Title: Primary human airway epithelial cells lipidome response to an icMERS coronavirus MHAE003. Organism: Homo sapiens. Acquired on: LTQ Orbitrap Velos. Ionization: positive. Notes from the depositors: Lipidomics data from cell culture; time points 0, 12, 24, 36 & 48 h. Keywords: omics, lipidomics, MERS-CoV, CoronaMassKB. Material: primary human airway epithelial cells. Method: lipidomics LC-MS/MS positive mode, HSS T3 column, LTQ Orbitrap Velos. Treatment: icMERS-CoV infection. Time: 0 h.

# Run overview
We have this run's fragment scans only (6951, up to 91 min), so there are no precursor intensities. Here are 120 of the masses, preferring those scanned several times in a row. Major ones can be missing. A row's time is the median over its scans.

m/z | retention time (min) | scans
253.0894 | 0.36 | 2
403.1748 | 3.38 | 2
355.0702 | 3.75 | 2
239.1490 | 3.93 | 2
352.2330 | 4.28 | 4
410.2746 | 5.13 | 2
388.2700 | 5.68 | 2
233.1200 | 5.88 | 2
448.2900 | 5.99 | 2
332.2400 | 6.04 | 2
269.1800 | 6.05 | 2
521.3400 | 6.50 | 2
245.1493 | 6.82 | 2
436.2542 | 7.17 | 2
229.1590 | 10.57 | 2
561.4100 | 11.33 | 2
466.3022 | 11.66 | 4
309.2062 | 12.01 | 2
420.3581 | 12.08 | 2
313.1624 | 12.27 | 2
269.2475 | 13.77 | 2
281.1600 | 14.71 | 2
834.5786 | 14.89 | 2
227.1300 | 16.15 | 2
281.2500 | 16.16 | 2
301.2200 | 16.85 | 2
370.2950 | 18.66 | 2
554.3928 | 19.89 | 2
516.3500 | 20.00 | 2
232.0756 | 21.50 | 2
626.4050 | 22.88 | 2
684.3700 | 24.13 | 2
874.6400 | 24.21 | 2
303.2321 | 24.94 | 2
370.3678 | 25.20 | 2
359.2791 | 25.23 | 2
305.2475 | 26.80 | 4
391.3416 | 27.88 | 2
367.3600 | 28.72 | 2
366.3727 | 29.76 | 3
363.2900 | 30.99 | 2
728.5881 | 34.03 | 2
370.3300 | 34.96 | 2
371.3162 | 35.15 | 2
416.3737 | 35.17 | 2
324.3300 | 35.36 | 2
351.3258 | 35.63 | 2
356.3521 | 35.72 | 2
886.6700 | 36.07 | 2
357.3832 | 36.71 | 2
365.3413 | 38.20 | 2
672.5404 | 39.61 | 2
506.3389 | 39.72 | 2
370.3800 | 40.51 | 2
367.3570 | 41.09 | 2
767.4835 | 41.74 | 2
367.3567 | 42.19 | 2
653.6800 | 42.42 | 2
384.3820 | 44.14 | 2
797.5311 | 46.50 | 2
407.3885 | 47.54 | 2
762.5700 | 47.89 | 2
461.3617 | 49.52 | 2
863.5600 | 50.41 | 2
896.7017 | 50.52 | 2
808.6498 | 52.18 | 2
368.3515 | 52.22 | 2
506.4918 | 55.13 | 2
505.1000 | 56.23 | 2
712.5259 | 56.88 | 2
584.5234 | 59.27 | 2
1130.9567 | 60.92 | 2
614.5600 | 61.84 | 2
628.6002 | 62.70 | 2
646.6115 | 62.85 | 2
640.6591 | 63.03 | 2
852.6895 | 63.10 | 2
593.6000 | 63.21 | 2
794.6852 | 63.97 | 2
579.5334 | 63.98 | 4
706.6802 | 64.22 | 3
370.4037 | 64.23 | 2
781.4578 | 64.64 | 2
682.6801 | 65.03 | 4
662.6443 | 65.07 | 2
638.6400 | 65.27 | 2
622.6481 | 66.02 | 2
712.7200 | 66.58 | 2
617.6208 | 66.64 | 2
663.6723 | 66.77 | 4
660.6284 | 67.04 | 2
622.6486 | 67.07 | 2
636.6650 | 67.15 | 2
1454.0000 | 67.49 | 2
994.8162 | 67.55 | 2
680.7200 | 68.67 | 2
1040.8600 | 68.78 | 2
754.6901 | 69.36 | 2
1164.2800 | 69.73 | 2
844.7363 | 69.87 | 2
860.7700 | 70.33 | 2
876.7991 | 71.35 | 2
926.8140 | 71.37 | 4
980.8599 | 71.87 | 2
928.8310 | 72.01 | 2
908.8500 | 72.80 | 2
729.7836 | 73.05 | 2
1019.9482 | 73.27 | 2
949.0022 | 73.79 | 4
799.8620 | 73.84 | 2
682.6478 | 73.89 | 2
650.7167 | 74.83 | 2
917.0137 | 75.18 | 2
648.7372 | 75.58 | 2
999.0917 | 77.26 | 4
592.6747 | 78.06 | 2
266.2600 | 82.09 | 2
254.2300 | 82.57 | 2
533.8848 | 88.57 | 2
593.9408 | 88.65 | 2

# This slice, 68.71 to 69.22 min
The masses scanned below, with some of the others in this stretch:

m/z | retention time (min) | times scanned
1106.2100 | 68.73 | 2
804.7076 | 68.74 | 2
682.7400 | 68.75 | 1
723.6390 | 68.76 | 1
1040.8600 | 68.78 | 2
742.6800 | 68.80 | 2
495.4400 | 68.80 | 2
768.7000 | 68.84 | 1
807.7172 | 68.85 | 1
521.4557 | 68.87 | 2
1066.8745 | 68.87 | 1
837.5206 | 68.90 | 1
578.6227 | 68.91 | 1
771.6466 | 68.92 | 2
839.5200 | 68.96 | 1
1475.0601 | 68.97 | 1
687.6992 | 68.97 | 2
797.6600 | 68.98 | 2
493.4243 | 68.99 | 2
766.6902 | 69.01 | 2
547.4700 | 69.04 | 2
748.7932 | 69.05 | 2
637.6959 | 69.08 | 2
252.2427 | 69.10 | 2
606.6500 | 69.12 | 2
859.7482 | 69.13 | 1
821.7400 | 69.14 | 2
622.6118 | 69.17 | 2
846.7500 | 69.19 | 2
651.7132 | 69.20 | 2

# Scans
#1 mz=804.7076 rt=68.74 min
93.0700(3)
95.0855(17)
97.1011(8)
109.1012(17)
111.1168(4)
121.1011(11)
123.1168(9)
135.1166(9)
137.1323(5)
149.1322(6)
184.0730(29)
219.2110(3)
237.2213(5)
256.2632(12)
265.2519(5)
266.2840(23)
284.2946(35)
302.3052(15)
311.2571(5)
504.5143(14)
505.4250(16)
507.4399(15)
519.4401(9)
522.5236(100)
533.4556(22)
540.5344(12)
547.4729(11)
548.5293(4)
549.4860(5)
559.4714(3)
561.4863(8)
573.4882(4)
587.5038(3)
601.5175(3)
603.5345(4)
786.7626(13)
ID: Ion formula C50H94NO6+; adduct and structure open. (p = 0.97). Likely class: Glycerolipids.
Peak assignments: 95.0855: C7H11+; 97.1011: C7H13+; 109.1012: C8H13+; 121.1011: C9H13+; 123.1168: C9H15+; 135.1166: C10H15+; 137.1323: C10H17+; 149.1322: C11H17+; 237.2213: C16H29O+; 256.2632: C16H34NO+; 265.2519: C18H33O+; 266.2840: C18H36N+; 284.2946: C18H38NO+; 302.3052: C18H40NO2+; 311.2571: C19H35O3+; 504.5143: C34H66NO+; 505.4250: C32H57O4+; 507.4399: C32H59O4+; 519.4401: C33H59O4+; 522.5236: C34H68NO2+; 533.4556: C34H61O4+; 540.5344: C34H70NO3+; 547.4729: C35H63O4+; 549.4860: C35H65O4+; 561.4863: C36H65O4+; 573.4882: C37H65O4+

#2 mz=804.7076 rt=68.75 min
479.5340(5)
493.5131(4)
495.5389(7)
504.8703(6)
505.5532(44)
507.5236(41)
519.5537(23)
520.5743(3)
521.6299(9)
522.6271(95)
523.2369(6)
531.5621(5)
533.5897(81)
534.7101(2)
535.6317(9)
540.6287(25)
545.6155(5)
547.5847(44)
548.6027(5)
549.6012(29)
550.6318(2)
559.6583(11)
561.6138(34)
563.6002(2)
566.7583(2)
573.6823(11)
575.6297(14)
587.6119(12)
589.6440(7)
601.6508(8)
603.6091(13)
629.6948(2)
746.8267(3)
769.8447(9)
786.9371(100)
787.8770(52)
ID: Tentative composition C50H94NO6+.

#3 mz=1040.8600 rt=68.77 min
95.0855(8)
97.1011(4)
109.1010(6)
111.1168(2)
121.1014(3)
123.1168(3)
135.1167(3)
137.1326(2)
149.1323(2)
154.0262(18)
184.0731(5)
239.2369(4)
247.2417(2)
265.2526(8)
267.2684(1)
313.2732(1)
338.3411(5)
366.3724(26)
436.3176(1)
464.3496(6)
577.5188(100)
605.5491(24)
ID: Tentative composition C68H114NO6+. A better scan would help confirm this. (p = 0.72).
Peak assignments: 95.0855: C7H11+; 97.1011: C7H13+; 109.1010: C8H13+; 154.0262: C7H6O4+•; 239.2369: C16H31O+; 265.2526: C18H33O+; 338.3411: C22H44NO+; 366.3724: C24H48NO+; 577.5188: C37H69O4+; 605.5491: C39H73O4+

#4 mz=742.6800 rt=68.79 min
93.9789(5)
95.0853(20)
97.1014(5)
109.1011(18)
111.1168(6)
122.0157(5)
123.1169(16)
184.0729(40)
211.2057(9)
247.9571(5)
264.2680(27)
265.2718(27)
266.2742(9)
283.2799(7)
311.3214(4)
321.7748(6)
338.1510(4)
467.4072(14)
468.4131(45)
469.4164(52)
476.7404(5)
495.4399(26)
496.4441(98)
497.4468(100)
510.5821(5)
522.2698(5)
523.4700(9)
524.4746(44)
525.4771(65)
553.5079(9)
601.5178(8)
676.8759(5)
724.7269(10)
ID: Low-mass fragments fit 123.1169 C9H15+, 111.1168 C8H15+, 109.1011 C8H13+, 95.0853 C7H11+.

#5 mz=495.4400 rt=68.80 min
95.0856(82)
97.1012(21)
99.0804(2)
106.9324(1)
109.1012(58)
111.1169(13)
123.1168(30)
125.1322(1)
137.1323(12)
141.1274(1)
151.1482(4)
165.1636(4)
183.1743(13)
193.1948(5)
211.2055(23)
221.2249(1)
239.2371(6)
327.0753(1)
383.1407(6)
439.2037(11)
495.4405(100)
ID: Tentative composition C31H59O4+.
Peak assignments: 95.0856: C7H11+; 97.1012: C7H13+; 109.1012: C8H13+; 111.1169: C8H15+; 123.1168: C9H15+; 137.1323: C10H17+; 151.1482: C11H19+; 165.1636: C12H21+; 183.1743: C12H23O+; 193.1948: C14H25+; 211.2055: C14H27O+; 239.2371: C16H31O+; 495.4405: precursor

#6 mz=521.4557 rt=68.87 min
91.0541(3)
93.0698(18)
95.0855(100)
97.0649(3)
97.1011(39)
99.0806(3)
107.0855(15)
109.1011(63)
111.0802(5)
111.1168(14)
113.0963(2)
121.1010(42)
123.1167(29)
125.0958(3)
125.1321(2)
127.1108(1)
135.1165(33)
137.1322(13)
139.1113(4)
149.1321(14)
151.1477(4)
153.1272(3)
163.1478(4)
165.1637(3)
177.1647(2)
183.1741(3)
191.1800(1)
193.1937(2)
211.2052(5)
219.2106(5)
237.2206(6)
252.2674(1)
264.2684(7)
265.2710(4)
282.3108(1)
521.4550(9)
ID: Ion formula C33H61O4+; adduct and structure open. (p = 1.00). Likely class: Glycerolipids.
Peak assignments: 93.0698: C7H9+; 95.0855: C7H11+; 97.1011: C7H13+; 107.0855: C8H11+; 109.1011: C8H13+; 111.0802: C7H11O+; 111.1168: C8H15+; 121.1010: C9H13+; 123.1167: C9H15+; 135.1165: C10H15+; 137.1322: C10H17+; 149.1321: C11H17+; 151.1477: C11H19+; 163.1478: C12H19+; 211.2052: C14H27O+; 219.2106: C16H27+; 237.2206: C16H29O+; 521.4550: precursor

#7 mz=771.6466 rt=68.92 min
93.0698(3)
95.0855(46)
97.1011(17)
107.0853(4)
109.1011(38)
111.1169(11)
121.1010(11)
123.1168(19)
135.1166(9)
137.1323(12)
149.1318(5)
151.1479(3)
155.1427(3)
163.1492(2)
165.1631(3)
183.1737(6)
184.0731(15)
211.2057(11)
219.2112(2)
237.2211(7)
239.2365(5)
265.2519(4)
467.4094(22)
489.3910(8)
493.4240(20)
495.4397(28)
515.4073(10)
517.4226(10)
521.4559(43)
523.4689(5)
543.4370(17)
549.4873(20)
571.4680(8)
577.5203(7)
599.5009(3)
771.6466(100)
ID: Low-mass fragments fit 165.1631 C12H21+, 151.1479 C11H19+, 149.1318 C11H17+, 137.1323 C10H17+, 135.1166 C10H15+, 123.1168 C9H15+, 121.1010 C9H13+, 111.1169 C8H15+, 109.1011 C8H13+, 107.0853 C8H11+, 97.1011 C7H13+, 95.0855 C7H11+, 93.0698 C7H9+.

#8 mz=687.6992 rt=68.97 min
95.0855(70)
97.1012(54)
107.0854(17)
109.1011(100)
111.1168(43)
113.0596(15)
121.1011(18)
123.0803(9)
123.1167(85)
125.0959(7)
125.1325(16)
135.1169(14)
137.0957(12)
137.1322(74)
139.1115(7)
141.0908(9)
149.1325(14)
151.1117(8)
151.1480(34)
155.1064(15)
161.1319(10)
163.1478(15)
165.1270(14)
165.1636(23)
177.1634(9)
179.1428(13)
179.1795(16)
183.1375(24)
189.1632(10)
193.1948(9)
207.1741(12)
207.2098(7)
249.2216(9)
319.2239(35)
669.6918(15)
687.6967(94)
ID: Level 4: C47H91O2+.
Peak assignments: 95.0855: C7H11+; 97.1012: C7H13+; 107.0854: C8H11+; 109.1011: C8H13+; 111.1168: C8H15+; 113.0596: C6H9O2+; 121.1011: C9H13+; 123.0803: C8H11O+; 123.1167: C9H15+; 125.0959: C8H13O+; 125.1325: C9H17+; 135.1169: C10H15+; 137.0957: C9H13O+; 137.1322: C10H17+; 139.1115: C9H15O+; 141.0908: C8H13O2+; 149.1325: C11H17+; 151.1117: C10H15O+; 151.1480: C11H19+; 155.1064: C9H15O2+; 161.1319: C12H17+; 163.1478: C12H19+; 165.1270: C11H17O+; 165.1636: C12H21+; 177.1634: C13H21+; 179.1428: C12H19O+; 179.1795: C13H23+; 183.1375: C11H19O2+; 189.1632: C14H21+; 193.1948: C14H25+; 207.1741: C14H23O+; 207.2098: C15H27+; 249.2216: C17H29O+; 669.6918: C47H89O+ (H2O lost); 687.6967: precursor

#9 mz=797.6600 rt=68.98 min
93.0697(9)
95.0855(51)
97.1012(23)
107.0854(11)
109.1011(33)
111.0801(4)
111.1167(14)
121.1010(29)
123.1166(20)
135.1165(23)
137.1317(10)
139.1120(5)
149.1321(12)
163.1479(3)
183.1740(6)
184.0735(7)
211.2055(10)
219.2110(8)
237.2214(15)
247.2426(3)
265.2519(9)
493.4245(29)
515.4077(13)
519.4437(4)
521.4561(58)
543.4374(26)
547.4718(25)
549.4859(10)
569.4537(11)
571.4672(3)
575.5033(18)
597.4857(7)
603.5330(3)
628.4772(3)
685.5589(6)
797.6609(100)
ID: Ion C49H90NaO6+, likely [M+Na]+ of C49H90O6; structure open. (p = 0.88). Likely class: Glycerolipids.
Peak assignments: 93.0697: C7H9+; 95.0855: C7H11+; 97.1012: C7H13+; 107.0854: C8H11+; 109.1011: C8H13+; 111.0801: C7H11O+; 111.1167: C8H15+; 121.1010: C9H13+; 123.1166: C9H15+; 135.1165: C10H15+; 137.1317: C10H17+; 139.1120: C9H15O+; 149.1321: C11H17+; 163.1479: C12H19+; 183.1740: C12H23O+; 211.2055: C14H27O+; 219.2110: C16H27+; 237.2214: C16H29O+; 247.2426: C18H31+; 519.4437: C33H59O4+; 569.4537: C35H62NaO4+; 571.4672: C35H64NaO4+; 597.4857: C37H66NaO4+; 797.6609: precursor

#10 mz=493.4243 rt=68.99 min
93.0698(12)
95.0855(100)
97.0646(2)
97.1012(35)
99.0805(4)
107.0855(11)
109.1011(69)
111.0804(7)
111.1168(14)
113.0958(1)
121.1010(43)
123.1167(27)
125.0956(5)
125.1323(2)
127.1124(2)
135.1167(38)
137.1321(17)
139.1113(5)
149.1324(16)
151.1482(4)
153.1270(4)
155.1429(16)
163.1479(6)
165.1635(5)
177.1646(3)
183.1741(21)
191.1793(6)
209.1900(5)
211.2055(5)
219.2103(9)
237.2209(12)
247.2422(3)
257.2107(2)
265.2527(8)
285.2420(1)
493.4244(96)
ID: Ion C31H57O4+, likely [M+H-H2O]+ of C31H58O5; structure open. (p = 0.95). Likely class: Glycerolipids.
Peak assignments: 93.0698: C7H9+; 95.0855: C7H11+; 97.1012: C7H13+; 107.0855: C8H11+; 109.1011: C8H13+; 111.0804: C7H11O+; 111.1168: C8H15+; 121.1010: C9H13+; 123.1167: C9H15+; 125.0956: C8H13O+; 135.1167: C10H15+; 137.1321: C10H17+; 139.1113: C9H15O+; 149.1324: C11H17+; 155.1429: C10H19O+; 163.1479: C12H19+; 165.1635: C12H21+; 183.1741: C12H23O+; 191.1793: C14H23+; 209.1900: C14H25O+; 211.2055: C14H27O+; 219.2103: C16H27+; 237.2209: C16H29O+; 265.2527: C18H33O+; 493.4244: precursor

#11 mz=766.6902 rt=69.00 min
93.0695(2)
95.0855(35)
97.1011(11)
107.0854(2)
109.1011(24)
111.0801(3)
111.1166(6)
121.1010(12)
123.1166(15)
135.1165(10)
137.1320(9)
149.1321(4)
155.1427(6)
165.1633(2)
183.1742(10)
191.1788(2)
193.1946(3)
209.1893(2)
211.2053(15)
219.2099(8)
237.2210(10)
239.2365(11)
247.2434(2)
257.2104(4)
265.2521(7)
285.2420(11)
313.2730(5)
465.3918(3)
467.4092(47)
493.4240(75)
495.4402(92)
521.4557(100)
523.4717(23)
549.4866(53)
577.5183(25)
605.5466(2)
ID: Lipid: TG 44:1 (C47H88O6, [M+NH4]+). Only the total of carbons and double bonds is known.
Peak assignments: 95.0855: C7H11+; 97.1011: C7H13+; 109.1011: C8H13+; 111.1166: C8H15+; 121.1010: C9H13+; 123.1166: C9H15+; 135.1165: C10H15+; 137.1320: C10H17+; 155.1427: C10H19O+; 183.1742: C12H23O+; 211.2053: C14H27O+; 219.2099: C16H27+; 237.2210: C16H29O+; 239.2365: C16H31O+; 265.2521: C18H33O+; 285.2420: C17H33O3+; 313.2730: C19H37O3+; 467.4092: C29H55O4+; 493.4240: C31H57O4+; 495.4402: C31H59O4+; 521.4557: C33H61O4+; 523.4717: C33H63O4+; 549.4866: C35H65O4+; 577.5183: C37H69O4+

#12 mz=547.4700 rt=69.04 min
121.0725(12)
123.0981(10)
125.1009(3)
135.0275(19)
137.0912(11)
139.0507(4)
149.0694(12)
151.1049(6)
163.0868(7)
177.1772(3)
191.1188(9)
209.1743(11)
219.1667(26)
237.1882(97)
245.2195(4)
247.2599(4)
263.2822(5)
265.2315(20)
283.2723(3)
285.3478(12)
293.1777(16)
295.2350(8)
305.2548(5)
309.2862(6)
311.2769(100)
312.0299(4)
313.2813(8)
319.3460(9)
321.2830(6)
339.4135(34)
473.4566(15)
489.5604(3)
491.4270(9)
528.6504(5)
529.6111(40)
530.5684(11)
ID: Ion formula C35H63O4+; adduct and structure open. A better scan would help confirm this. Much of the strong signal is not assigned to this ion.

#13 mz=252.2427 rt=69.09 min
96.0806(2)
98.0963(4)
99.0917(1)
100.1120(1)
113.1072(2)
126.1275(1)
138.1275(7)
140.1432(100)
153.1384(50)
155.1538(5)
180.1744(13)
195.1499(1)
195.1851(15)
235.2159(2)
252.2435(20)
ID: Ion C15H30N3+, likely [M+H]+ of C15H29N3; structure open. (p = 0.98).
Peak assignments: 138.1275: C9H16N+; 140.1432: C9H18N+; 153.1384: C9H17N2+ (C6H13N lost); 155.1538: C9H19N2+ (C6H11N lost); 180.1744: C12H22N+ (C3H8N2 lost); 195.1851: C12H23N2+ (C3H7N lost); 252.2435: precursor

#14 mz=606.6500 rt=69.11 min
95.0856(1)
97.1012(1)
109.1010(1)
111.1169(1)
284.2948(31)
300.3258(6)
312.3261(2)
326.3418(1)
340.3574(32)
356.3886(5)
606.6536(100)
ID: Tentative composition C41H84NO+. (p = 0.67).
Peak assignments: 284.2948: C18H38NO+; 300.3258: C19H42NO+; 312.3261: C20H42NO+; 340.3574: C22H46NO+; 356.3886: C23H50NO+; 606.6536: precursor
Candidates for C41H83NO [M+H]+, with the chance of each: CCCCCCCCCCCCCCCCCCCCCC(=O)NCCCCCCCCCCCCCCCCCCC (in silico), p=0.07; CCCCCCCCCCCCCCCCCCCCCCCNC(=O)CCCCCCCCCCCCCCCCC (in silico), p=0.05; none of these, p=0.88

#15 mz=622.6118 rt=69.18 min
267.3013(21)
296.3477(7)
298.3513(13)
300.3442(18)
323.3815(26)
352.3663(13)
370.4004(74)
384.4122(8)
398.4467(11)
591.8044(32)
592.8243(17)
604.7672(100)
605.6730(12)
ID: Tentative composition C40H80NO3+. A better scan would help confirm this.

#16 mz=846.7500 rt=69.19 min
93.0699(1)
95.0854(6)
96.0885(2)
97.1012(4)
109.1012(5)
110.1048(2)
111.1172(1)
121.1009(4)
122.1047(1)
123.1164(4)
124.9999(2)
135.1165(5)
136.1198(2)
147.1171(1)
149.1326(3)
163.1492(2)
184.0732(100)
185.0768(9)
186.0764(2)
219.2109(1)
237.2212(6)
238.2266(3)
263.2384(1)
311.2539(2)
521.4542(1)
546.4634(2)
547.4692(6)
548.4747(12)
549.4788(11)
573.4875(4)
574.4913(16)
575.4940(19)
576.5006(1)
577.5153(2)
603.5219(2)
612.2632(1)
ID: Low-mass fragments fit 135.1165 C10H15+, 109.1012 C8H13+, 95.0854 C7H11+.

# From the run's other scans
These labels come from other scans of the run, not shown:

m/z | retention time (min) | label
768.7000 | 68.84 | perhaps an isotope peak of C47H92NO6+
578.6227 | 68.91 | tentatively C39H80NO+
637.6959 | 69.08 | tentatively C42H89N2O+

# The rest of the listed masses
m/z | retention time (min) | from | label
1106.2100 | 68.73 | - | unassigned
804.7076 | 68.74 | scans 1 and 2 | C50H94NO6+
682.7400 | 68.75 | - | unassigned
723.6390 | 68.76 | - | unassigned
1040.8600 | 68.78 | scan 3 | tentatively C68H114NO6+
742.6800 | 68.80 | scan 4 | unassigned
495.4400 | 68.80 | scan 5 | tentatively C31H59O4+
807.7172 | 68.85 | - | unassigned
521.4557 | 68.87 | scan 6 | C33H61O4+
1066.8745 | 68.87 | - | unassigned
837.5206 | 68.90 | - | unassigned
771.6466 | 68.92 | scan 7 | unassigned
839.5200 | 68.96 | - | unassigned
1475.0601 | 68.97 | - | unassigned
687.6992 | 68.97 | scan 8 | C47H91O2+
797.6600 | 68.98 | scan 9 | probably C49H90O6 [M+Na]+
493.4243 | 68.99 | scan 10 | probably C31H58O5 [M+H-H2O]+
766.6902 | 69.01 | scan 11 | TG 44:1, C47H88O6 [M+NH4]+
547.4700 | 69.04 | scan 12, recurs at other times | probably C35H63O4+ (the spectrum may be mixed) (perhaps background, or a peak's tail)
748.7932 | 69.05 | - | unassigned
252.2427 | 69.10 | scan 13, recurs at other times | probably C15H29N3 [M+H]+ (perhaps background, or a peak's tail)
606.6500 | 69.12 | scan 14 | tentatively C41H84NO+
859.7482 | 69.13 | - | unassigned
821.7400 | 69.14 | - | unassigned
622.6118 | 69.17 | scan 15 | tentatively C40H80NO3+
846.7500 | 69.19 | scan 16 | unassigned
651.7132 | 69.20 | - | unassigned